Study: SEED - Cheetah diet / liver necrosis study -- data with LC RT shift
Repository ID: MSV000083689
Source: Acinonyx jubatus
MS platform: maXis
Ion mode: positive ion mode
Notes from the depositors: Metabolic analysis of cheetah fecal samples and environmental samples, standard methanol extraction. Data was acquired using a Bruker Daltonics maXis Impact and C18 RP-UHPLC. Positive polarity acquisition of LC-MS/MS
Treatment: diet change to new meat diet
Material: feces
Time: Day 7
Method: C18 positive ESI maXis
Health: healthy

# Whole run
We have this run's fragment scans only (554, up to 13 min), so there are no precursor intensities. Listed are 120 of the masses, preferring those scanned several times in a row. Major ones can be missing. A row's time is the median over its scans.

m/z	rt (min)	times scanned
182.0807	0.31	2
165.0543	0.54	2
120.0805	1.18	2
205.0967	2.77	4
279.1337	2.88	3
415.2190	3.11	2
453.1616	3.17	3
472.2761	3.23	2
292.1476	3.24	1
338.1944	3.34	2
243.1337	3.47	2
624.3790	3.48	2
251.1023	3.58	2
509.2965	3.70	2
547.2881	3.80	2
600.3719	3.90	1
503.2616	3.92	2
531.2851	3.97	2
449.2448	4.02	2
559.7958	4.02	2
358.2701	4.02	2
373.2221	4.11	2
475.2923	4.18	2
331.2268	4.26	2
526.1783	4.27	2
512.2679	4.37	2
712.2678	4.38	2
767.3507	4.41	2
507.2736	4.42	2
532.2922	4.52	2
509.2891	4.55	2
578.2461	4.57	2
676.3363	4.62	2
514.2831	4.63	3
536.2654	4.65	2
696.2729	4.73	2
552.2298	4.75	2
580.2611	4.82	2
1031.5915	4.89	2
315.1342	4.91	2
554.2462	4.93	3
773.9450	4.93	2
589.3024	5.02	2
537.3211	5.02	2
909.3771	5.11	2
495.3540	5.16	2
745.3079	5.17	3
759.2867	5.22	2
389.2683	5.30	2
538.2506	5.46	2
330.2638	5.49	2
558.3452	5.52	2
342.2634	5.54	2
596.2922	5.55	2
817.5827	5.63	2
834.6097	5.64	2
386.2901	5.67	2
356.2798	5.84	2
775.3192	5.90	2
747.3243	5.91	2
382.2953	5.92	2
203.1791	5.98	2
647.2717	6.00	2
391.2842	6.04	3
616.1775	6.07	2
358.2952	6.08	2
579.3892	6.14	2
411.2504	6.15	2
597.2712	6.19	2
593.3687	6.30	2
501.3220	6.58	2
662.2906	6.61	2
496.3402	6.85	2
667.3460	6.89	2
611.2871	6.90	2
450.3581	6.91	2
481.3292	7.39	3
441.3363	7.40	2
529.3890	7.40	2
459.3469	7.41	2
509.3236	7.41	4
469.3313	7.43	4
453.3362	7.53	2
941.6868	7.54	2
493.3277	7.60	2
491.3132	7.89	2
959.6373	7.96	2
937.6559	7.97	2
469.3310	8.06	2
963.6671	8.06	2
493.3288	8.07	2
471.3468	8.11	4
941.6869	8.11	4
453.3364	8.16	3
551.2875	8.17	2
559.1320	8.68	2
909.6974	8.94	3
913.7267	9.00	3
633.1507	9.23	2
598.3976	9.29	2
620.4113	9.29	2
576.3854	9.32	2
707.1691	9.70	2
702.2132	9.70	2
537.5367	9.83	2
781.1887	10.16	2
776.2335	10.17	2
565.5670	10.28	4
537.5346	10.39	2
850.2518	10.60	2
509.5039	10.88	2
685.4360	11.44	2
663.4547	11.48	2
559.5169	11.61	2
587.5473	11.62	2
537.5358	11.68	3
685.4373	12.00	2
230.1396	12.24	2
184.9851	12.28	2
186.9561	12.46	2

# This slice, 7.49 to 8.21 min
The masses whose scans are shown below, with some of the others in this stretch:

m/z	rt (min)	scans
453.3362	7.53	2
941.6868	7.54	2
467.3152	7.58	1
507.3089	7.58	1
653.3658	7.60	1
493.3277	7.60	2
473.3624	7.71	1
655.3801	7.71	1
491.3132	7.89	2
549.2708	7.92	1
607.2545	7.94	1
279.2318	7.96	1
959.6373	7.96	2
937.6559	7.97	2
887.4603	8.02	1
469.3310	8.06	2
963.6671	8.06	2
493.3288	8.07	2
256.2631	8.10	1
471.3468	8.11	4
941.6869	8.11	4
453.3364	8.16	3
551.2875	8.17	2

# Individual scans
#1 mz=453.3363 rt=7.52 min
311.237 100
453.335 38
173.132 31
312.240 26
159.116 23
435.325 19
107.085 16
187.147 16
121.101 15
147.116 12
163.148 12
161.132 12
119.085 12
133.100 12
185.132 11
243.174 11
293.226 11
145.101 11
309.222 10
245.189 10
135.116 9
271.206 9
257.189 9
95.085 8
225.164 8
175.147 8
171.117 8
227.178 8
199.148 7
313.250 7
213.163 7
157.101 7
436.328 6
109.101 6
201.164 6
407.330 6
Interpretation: The ion is C30H45O3+. Class: Prenol lipids.
Assigned peaks: 453.335 = C30H45O3+ (precursor); 435.325 = C30H43O2+ (loss of H2O); 407.330 = C29H43O+ (loss of CH2O2); 311.237 = C22H31O+ (loss of C8H14O2); 309.222 = C22H29O+ (loss of C8H16O2); 293.226 = C22H29+ (loss of C8H16O3); 271.206 = C19H27O+ (loss of C11H18O2); 257.189 = C18H25O+ (loss of C12H20O2); 245.189 = C17H25O+; 243.174 = C17H23O+; 227.178 = C17H23+; 225.164 = C17H21+; 213.163 = C16H21+; 201.164 = C15H21+; 199.148 = C15H19+; 187.147 = C14H19+; 185.132 = C14H17+; 175.147 = C13H19+; 173.132 = C13H17+; 171.117 = C13H15+; 163.148 = C12H19+; 161.132 = C12H17+; 159.116 = C12H15+; 157.101 = C12H13+; 147.116 = C11H15+; 145.101 = C11H13+; 135.116 = C10H15+; 133.100 = C10H13+; 121.101 = C9H13+; 119.085 = C9H11+; 109.101 = C8H13+; 107.085 = C8H11+; 95.085 = C7H11+

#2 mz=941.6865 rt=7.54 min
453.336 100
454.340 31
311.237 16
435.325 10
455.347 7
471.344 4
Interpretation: The ion is C60H93O8+.
Assigned peaks: 471.344 = C30H47O4+; 453.336 = C30H45O3+; 435.325 = C30H43O2+; 311.237 = C22H31O+

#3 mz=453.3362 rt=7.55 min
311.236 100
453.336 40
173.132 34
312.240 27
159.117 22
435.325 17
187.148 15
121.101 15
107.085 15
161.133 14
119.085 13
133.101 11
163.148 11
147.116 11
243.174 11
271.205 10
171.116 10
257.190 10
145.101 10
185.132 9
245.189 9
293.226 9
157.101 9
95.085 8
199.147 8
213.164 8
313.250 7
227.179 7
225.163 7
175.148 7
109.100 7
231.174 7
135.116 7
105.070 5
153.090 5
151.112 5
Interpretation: The ion is C30H45O3+.
Assigned peaks: 453.336 = C30H45O3+ (precursor); 435.325 = C30H43O2+ (loss of H2O); 311.236 = C22H31O+ (loss of C8H14O2); 293.226 = C22H29+ (loss of C8H16O3); 271.205 = C19H27O+ (loss of C11H18O2); 257.190 = C18H25O+ (loss of C12H20O2); 245.189 = C17H25O+; 243.174 = C17H23O+; 231.174 = C16H23O+; 227.179 = C17H23+; 225.163 = C17H21+; 213.164 = C16H21+; 199.147 = C15H19+; 187.148 = C14H19+; 185.132 = C14H17+; 175.148 = C13H19+; 173.132 = C13H17+; 171.116 = C13H15+; 163.148 = C12H19+; 161.133 = C12H17+; 159.117 = C12H15+; 157.101 = C12H13+; 153.090 = C9H13O2+; 151.112 = C10H15O+; 147.116 = C11H15+; 145.101 = C11H13+; 135.116 = C10H15+; 133.101 = C10H13+; 121.101 = C9H13+; 119.085 = C9H11+; 109.100 = C8H13+; 107.085 = C8H11+; 105.070 = C8H9+; 95.085 = C7H11+

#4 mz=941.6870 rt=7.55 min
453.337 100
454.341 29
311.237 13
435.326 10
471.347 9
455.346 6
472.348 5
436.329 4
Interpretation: The ion is C60H93O8+.
Assigned peaks: 471.347 = C30H47O4+; 453.337 = C30H45O3+; 435.326 = C30H43O2+; 311.237 = C22H31O+

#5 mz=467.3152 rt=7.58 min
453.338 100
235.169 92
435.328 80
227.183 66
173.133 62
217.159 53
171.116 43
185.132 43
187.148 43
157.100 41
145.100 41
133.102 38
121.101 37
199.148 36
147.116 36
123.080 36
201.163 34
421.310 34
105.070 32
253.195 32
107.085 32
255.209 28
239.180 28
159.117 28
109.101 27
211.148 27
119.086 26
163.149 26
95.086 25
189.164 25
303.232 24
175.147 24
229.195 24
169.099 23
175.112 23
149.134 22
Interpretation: Tentative composition C30H43O4+.
Assigned peaks: 421.310 = C29H41O2+ (loss of CH2O2); 303.232 = C20H31O2+ (loss of C10H12O2); 253.195 = C19H25+; 235.169 = C15H23O2+; 229.195 = C17H25+; 217.159 = C15H21O+; 211.148 = C16H19+; 201.163 = C15H21+; 199.148 = C15H19+; 189.164 = C14H21+; 187.148 = C14H19+; 185.132 = C14H17+; 175.147 = C13H19+; 175.112 = C12H15O+; 171.116 = C13H15+; 159.117 = C12H15+; 157.100 = C12H13+; 147.116 = C11H15+; 145.100 = C11H13+; 133.102 = C10H13+; 123.080 = C8H11O+; 121.101 = C9H13+; 119.086 = C9H11+; 109.101 = C8H13+; 107.085 = C8H11+; 105.070 = C8H9+; 95.086 = C7H11+

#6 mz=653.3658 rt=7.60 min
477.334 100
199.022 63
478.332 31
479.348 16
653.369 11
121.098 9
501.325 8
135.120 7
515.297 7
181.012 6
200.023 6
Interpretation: Ion C36H54NaO9+, likely [M+Na]+ of C36H54O9; structure open.
Assigned peaks: 653.369 = C36H54NaO9+ (precursor); 515.297 = C28H44NaO7+ (loss of C8H10O2); 479.348 = C30H48NaO3+ (loss of C6H6O6); 199.022 = C6H8NaO6+; 181.012 = C8H5O5+

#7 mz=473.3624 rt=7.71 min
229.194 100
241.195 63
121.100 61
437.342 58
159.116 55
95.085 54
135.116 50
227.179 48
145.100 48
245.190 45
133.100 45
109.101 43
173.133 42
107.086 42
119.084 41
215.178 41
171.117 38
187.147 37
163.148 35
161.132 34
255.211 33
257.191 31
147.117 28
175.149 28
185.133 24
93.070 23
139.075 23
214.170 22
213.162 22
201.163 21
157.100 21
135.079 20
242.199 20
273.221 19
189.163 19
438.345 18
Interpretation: Ion C30H49O4+, likely [M+H]+ of C30H48O4; structure open.
Assigned peaks: 437.342 = C30H45O2+ (loss of 2 H2O); 273.221 = C19H29O+; 255.211 = C19H27+; 245.190 = C17H25O+; 241.195 = C18H25+; 229.194 = C17H25+; 227.179 = C17H23+; 215.178 = C16H23+; 201.163 = C15H21+; 189.163 = C14H21+; 187.147 = C14H19+; 185.133 = C14H17+; 175.149 = C13H19+; 173.133 = C13H17+; 171.117 = C13H15+; 163.148 = C12H19+; 161.132 = C12H17+; 159.116 = C12H15+; 157.100 = C12H13+; 147.117 = C11H15+; 145.100 = C11H13+; 139.075 = C8H11O2+; 135.116 = C10H15+; 133.100 = C10H13+; 121.100 = C9H13+; 119.084 = C9H11+; 109.101 = C8H13+; 107.086 = C8H11+; 95.085 = C7H11+; 93.070 = C7H9+

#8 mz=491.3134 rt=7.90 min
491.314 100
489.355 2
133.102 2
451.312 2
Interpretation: Tentative composition C30H44NaO4+.

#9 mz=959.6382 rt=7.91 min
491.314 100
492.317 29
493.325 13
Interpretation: Tentative composition C60H88NaO8+.

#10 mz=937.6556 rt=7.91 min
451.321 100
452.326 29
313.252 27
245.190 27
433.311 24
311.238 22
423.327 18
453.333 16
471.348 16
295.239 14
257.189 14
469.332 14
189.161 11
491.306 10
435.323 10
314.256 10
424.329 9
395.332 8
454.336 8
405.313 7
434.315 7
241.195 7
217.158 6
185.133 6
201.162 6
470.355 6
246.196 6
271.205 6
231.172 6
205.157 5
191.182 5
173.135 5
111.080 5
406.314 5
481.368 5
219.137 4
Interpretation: Tentative composition C60H89O8+.
Assigned peaks: 481.368 = C32H49O3+; 451.321 = C30H43O3+; 435.323 = C30H43O2+; 433.311 = C30H41O2+; 313.252 = C22H33O+; 271.205 = C19H27O+; 257.189 = C18H25O+; 245.190 = C17H25O+; 241.195 = C18H25+; 219.137 = C14H19O2+; 217.158 = C15H21O+; 205.157 = C14H21O+; 111.080 = C7H11O+

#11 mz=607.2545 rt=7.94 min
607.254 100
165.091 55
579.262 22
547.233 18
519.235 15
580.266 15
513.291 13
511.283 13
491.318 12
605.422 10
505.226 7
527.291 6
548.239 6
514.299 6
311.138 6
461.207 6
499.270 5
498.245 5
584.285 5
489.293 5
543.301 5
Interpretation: Tentative composition C35H35N4O6+. This spectrum alone may not be enough to confirm it.

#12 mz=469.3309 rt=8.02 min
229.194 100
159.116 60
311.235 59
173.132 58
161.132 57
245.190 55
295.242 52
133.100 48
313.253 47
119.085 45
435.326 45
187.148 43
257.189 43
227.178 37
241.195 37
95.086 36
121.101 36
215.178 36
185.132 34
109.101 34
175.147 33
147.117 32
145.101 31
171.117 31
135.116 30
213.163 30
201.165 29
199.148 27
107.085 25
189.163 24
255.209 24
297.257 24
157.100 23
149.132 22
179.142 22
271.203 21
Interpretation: The ion is C30H45O4+.
Assigned peaks: 313.253 = C22H33O+ (loss of C8H12O3); 297.257 = C22H33+ (loss of C8H12O4); 295.242 = C22H31+ (loss of C8H14O4); 257.189 = C18H25O+; 255.209 = C19H27+; 245.190 = C17H25O+; 241.195 = C18H25+; 229.194 = C17H25+; 227.178 = C17H23+; 215.178 = C16H23+; 213.163 = C16H21+; 199.148 = C15H19+; 189.163 = C14H21+; 187.148 = C14H19+; 185.132 = C14H17+; 179.142 = C12H19O+; 175.147 = C13H19+; 173.132 = C13H17+; 171.117 = C13H15+; 161.132 = C12H17+; 159.116 = C12H15+; 157.100 = C12H13+; 149.132 = C11H17+; 147.117 = C11H15+; 145.101 = C11H13+; 135.116 = C10H15+; 133.100 = C10H13+; 121.101 = C9H13+; 119.085 = C9H11+; 109.101 = C8H13+; 107.085 = C8H11+; 95.086 = C7H11+

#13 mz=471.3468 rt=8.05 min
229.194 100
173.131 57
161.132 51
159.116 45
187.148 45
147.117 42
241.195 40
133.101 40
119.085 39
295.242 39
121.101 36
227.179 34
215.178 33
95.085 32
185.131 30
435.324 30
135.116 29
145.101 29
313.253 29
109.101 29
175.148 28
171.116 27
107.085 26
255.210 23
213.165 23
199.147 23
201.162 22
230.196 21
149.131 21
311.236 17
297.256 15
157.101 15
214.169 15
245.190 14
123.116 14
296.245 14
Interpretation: The ion is C30H47O4+.
Assigned peaks: 435.324 = C30H43O2+ (loss of 2 H2O); 313.253 = C22H33O+ (loss of C8H14O3); 311.236 = C22H31O+ (loss of C8H16O3); 295.242 = C22H31+ (loss of C8H16O4); 255.210 = C19H27+; 245.190 = C17H25O+; 241.195 = C18H25+; 229.194 = C17H25+; 227.179 = C17H23+; 215.178 = C16H23+; 201.162 = C15H21+; 199.147 = C15H19+; 187.148 = C14H19+; 185.131 = C14H17+; 175.148 = C13H19+; 173.131 = C13H17+; 171.116 = C13H15+; 161.132 = C12H17+; 159.116 = C12H15+; 157.101 = C12H13+; 149.131 = C11H17+; 147.117 = C11H15+; 145.101 = C11H13+; 135.116 = C10H15+; 133.101 = C10H13+; 123.116 = C9H15+; 121.101 = C9H13+; 119.085 = C9H11+; 109.101 = C8H13+; 107.085 = C8H11+; 95.085 = C7H11+

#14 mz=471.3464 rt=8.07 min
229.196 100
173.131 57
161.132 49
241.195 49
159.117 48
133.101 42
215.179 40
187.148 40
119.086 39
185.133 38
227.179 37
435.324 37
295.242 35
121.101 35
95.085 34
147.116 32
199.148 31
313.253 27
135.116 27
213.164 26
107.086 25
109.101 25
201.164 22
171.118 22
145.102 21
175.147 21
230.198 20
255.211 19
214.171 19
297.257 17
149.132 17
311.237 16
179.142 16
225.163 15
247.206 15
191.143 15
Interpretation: The ion is C30H47O4+.
Assigned peaks: 435.324 = C30H43O2+ (loss of 2 H2O); 313.253 = C22H33O+ (loss of C8H14O3); 311.237 = C22H31O+ (loss of C8H16O3); 297.257 = C22H33+ (loss of C8H14O4); 295.242 = C22H31+ (loss of C8H16O4); 247.206 = C17H27O+; 241.195 = C18H25+; 229.196 = C17H25+; 227.179 = C17H23+; 225.163 = C17H21+; 215.179 = C16H23+; 214.171 = C16H22+•; 213.164 = C16H21+; 201.164 = C15H21+; 199.148 = C15H19+; 191.143 = C13H19O+; 187.148 = C14H19+; 185.133 = C14H17+; 179.142 = C12H19O+; 175.147 = C13H19+; 173.131 = C13H17+; 161.132 = C12H17+; 159.117 = C12H15+; 149.132 = C11H17+; 147.116 = C11H15+; 145.102 = C11H13+; 135.116 = C10H15+; 133.101 = C10H13+; 121.101 = C9H13+; 119.086 = C9H11+; 109.101 = C8H13+; 107.086 = C8H11+; 95.085 = C7H11+

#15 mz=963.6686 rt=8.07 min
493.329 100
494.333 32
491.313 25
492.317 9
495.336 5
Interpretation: Tentative composition C60H92NaO8+. Another ion of the same compound would help confirm this.

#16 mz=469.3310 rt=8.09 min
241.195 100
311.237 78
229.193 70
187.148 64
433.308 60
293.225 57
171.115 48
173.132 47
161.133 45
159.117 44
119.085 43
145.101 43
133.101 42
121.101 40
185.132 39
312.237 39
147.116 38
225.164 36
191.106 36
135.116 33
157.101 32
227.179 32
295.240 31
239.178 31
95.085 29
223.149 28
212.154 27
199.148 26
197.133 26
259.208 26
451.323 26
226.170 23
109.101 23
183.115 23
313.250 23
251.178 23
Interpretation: The ion is C30H45O4+.
Assigned peaks: 433.308 = C30H41O2+ (loss of 2 H2O); 311.237 = C22H31O+ (loss of C8H14O3); 295.240 = C22H31+ (loss of C8H14O4); 293.225 = C22H29+ (loss of C8H16O4); 251.178 = C19H23+; 241.195 = C18H25+; 239.178 = C18H23+; 227.179 = C17H23+; 226.170 = C17H22+•; 225.164 = C17H21+; 199.148 = C15H19+; 197.133 = C15H17+; 191.106 = C12H15O2+; 187.148 = C14H19+; 185.132 = C14H17+; 173.132 = C13H17+; 161.133 = C12H17+; 159.117 = C12H15+; 157.101 = C12H13+; 147.116 = C11H15+; 145.101 = C11H13+; 135.116 = C10H15+; 133.101 = C10H13+; 121.101 = C9H13+; 119.085 = C9H11+; 109.101 = C8H13+; 95.085 = C7H11+

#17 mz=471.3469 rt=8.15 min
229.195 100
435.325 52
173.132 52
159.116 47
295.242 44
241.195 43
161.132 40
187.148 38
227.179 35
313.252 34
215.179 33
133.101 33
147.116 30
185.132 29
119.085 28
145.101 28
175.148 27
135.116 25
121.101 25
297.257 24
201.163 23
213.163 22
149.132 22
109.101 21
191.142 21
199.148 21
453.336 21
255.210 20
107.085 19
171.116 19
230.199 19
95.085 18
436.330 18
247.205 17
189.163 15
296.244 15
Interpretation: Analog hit: Trametenolic acid | CC(C)=CCCC(C(=O)O)C1CCC2(C)C3=C(CCC12C)C1(C)CCC(O)C(C)(C)C1CC3 | [M+H]+ | delta +13.9793 | +O -H2. So [M+H]+ of C30H46O4. Reads as CH2 oxidized to a carbonyl. The formula is firmer than the structure.
Assigned peaks: 453.336 = C30H45O3+ (loss of H2O); 435.325 = C30H43O2+ (loss of 2 H2O); 313.252 = C22H33O+ (loss of C8H14O3); 297.257 = C22H33+ (loss of C8H14O4); 295.242 = C22H31+ (loss of C8H16O4); 255.210 = C19H27+; 247.205 = C17H27O+; 241.195 = C18H25+; 229.195 = C17H25+; 227.179 = C17H23+; 215.179 = C16H23+; 213.163 = C16H21+; 201.163 = C15H21+; 199.148 = C15H19+; 191.142 = C13H19O+; 189.163 = C14H21+; 187.148 = C14H19+; 185.132 = C14H17+; 175.148 = C13H19+; 173.132 = C13H17+; 171.116 = C13H15+; 161.132 = C12H17+; 159.116 = C12H15+; 149.132 = C11H17+; 147.116 = C11H15+; 145.101 = C11H13+; 135.116 = C10H15+; 133.101 = C10H13+; 121.101 = C9H13+; 119.085 = C9H11+; 109.101 = C8H13+; 107.085 = C8H11+; 95.085 = C7H11+

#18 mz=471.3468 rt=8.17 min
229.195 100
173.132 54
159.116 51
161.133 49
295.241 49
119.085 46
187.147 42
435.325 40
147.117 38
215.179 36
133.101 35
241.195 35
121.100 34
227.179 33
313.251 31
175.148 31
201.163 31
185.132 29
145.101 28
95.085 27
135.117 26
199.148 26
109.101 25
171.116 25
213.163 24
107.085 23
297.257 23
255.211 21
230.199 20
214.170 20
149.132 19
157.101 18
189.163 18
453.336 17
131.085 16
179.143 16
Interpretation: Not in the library, but it fragments like Trametenolic acid (CC(C)=CCCC(C(=O)O)C1CCC2(C)C3=C(CCC12C)C1(C)CCC(O)C(C)(C)C1CC3) offset by +13.9793 = +O -H2. That gives C30H46O4 ([M+H]+). The link is tentative.
Assigned peaks: 453.336 = C30H45O3+ (loss of H2O); 435.325 = C30H43O2+ (loss of 2 H2O); 313.251 = C22H33O+ (loss of C8H14O3); 297.257 = C22H33+ (loss of C8H14O4); 295.241 = C22H31+ (loss of C8H16O4); 255.211 = C19H27+; 241.195 = C18H25+; 229.195 = C17H25+; 227.179 = C17H23+; 215.179 = C16H23+; 213.163 = C16H21+; 201.163 = C15H21+; 199.148 = C15H19+; 189.163 = C14H21+; 187.147 = C14H19+; 185.132 = C14H17+; 175.148 = C13H19+; 173.132 = C13H17+; 171.116 = C13H15+; 161.133 = C12H17+; 159.116 = C12H15+; 149.132 = C11H17+; 147.117 = C11H15+; 145.101 = C11H13+; 135.117 = C10H15+; 133.101 = C10H13+; 121.100 = C9H13+; 119.085 = C9H11+; 109.101 = C8H13+; 107.085 = C8H11+; 95.085 = C7H11+

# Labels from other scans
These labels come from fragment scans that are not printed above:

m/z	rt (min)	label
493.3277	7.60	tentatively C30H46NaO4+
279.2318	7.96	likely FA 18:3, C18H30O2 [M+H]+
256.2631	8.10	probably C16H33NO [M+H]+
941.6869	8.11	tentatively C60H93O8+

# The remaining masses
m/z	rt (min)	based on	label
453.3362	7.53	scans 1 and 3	C30H45O3+
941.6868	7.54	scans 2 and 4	C60H93O8+
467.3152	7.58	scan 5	tentatively C30H43O4+
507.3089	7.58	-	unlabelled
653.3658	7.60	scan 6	probably C36H54O9 [M+Na]+
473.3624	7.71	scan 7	probably C30H48O4 [M+H]+
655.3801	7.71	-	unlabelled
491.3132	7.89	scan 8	tentatively C30H44NaO4+
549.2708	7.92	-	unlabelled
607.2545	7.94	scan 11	tentatively C35H35N4O6+
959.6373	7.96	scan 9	tentatively C60H88NaO8+
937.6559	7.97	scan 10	tentatively C60H89O8+
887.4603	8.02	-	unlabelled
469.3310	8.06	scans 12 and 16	C30H45O4+
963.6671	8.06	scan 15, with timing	probably [2M+Na]+ of the molecule that gives 471.3468 (C30H46O4)
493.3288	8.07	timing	probably [M+Na]+ of the molecule that gives 471.3468 (C30H46O4)
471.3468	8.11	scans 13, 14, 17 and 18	probably C30H46O4 [M+H]+
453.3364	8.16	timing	probably [M+H-H2O]+ of the molecule that gives 471.3468 (C30H46O4)
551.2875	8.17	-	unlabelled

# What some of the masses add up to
- At 8.11 min, 4 masses probably come from one molecule, C30H46O4: 471.3468 [M+H]+, 493.3288 [M+Na]+, 453.3364 [M+H-H2O]+ and 963.6671 [2M+Na]+.